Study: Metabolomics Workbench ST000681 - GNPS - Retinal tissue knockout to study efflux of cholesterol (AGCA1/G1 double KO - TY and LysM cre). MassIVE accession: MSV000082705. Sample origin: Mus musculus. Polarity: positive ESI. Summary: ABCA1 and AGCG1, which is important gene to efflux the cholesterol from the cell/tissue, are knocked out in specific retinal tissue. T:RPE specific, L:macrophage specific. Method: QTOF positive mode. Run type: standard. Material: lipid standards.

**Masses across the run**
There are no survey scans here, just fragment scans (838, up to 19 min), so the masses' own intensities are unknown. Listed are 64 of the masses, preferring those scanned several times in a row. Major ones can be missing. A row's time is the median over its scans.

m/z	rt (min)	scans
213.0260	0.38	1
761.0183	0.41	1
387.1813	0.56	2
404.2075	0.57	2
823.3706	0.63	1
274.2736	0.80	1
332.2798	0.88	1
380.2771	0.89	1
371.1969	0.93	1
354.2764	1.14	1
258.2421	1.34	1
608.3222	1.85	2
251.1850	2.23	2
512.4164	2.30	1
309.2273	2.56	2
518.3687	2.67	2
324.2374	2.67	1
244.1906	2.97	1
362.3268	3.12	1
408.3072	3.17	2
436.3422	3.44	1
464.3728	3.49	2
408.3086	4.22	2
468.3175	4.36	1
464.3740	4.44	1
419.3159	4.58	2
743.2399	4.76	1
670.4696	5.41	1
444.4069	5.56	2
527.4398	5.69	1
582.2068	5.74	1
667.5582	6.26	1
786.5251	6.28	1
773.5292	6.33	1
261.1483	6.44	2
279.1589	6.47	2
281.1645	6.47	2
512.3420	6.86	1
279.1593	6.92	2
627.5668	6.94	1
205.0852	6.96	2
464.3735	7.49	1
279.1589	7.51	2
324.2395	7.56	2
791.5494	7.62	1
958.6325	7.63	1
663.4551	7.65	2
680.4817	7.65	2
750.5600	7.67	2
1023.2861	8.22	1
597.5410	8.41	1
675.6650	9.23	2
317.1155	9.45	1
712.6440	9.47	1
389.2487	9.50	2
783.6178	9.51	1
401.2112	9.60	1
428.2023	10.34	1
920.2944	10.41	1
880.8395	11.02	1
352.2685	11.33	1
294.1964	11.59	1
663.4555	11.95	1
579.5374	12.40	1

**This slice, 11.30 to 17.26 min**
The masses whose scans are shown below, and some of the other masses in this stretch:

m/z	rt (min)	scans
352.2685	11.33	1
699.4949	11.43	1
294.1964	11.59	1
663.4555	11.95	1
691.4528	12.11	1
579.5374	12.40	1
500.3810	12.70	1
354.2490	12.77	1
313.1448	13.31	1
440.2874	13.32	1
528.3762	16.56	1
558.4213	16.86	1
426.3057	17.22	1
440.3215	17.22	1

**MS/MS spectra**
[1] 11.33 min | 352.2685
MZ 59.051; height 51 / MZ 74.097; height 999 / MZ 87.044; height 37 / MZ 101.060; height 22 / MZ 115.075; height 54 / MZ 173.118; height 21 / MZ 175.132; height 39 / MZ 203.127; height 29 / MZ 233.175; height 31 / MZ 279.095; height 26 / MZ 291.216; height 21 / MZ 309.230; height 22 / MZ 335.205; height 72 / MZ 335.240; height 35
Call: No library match. Candidate ion formulas, none certain: C17H38NO6+, score 0.67. Small ions: 74.097 C4H12N+.

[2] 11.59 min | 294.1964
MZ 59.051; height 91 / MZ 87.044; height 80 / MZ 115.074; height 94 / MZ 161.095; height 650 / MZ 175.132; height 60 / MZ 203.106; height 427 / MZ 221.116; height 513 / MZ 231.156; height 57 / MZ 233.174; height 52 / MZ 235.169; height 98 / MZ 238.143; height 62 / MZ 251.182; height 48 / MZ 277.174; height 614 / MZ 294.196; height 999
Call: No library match. No confident formula. Small ions: 87.044 C4H7O2+.

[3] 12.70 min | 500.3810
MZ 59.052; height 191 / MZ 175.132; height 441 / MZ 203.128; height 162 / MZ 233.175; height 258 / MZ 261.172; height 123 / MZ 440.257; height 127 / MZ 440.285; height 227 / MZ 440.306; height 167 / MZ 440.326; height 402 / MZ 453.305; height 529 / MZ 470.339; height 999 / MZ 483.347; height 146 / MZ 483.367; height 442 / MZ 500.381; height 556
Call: Best ion formula, uncertain: C24H54NO9+. Some main peaks are unassigned, so the spectrum may be mixed.

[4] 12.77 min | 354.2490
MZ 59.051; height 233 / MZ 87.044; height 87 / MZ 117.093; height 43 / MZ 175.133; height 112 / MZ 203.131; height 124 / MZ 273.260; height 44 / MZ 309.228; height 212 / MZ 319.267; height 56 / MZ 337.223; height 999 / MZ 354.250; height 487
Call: Likely formula C16H32O7 ([M+NH4]+, ion C16H36NO7+). Confidence 0.92.
Fragment ions: m/z 354.250 C16H36NO7+ precursor; m/z 337.223 C16H33O7+ (NH3 lost); m/z 309.228 C15H33O6+ (CH3NO lost); m/z 175.133 C9H19O3+; m/z 87.044 C4H7O2+
Structure candidates for C16H32O7 [M+NH4]+, most likely first: CC(O)COC(C)COC(C)COC(C)COC(C)COC=O (in silico): 0.09; O=COCCCOCCCOCCCOCCCOCCCO (in silico): 0.05; none of these: 0.86

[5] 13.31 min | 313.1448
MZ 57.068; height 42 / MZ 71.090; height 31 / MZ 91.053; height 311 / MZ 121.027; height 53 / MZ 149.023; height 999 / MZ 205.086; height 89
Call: [M+H]+ of C19H20O4; probably Benzyl butyl phthalate, CCCCOC(=O)c1ccccc1C(=O)OCc1ccccc1 or a near isomer. Confidence 0.81. Likely class: Benzene and substituted derivatives.
Fragment ions: m/z 205.086 C12H13O3+; m/z 149.023 C8H5O3+; m/z 121.027 C7H5O2+; m/z 91.053 C7H7+
Structure candidates for C19H20O4 [M+H]+, most likely first: Benzyl butyl phthalate, CCCCOC(=O)c1ccccc1C(=O)OCc1ccccc1: 0.45; none of these: 0.55

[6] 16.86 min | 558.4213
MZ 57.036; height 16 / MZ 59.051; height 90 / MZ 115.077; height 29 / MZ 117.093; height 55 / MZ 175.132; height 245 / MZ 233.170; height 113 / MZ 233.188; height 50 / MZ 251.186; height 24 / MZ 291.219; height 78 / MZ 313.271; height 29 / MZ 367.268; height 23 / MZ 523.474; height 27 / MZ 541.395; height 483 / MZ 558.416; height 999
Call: [M+NH4]+ of C27H56O10; probably PPG (9), CC(O)COC(C)COC(C)COC(C)COC(C)COC(C)COC(C)COC(C)COC(C)CO or a near isomer. Confidence 0.75.
Fragment ions: m/z 558.416 C27H60NO10+ precursor; m/z 541.395 C27H57O10+ (NH3 lost); m/z 367.268 C18H39O7+; m/z 251.186 C12H27O5+; m/z 233.188 C16H25O+; m/z 175.132 C9H19O3+
Structure candidates for C27H56O10 [M+NH4]+, most likely first: PPG (9), CC(O)COC(C)COC(C)COC(C)COC(C)COC(C)COC(C)COC(C)COC(C)CO: 0.33; none of these: 0.67

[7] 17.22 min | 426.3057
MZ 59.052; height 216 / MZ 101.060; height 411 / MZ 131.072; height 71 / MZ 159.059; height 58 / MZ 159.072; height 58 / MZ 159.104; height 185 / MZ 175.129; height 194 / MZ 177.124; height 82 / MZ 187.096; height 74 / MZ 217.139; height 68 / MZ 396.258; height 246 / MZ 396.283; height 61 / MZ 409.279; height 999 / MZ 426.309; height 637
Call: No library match. No confident formula. Losses from the precursor: NH3 to 409.279. Small ions: 101.060 C5H9O2+.

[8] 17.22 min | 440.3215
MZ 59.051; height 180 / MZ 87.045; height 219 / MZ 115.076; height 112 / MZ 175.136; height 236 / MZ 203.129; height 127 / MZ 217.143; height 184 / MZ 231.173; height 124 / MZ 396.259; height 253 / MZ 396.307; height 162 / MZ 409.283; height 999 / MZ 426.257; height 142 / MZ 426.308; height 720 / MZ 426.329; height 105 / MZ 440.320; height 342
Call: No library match. No confident formula. Small ions: 115.076 C6H11O2+, 87.045 C4H7O2+.

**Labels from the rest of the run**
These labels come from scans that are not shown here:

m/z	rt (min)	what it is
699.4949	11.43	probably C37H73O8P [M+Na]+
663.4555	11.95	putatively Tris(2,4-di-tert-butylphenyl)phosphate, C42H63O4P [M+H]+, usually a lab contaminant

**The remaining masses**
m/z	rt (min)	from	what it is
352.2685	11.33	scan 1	unknown
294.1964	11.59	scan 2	unknown
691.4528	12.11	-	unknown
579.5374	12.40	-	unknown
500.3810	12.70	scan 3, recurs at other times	tentatively C24H54NO9+ (the spectrum may be mixed) (perhaps background, or a peak's tail)
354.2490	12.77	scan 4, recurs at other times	probably C16H32O7 [M+NH4]+ (perhaps background, or a peak's tail)
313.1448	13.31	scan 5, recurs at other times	likely Benzyl butyl phthalate or an isomer, C19H20O4 [M+H]+, usually a lab contaminant (perhaps background, or a peak's tail)
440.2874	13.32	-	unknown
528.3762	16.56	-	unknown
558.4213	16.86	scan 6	likely PPG (9) or an isomer, C27H56O10 [M+NH4]+, usually a lab contaminant
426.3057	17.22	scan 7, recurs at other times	unknown (perhaps background, or a peak's tail)
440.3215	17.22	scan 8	unknown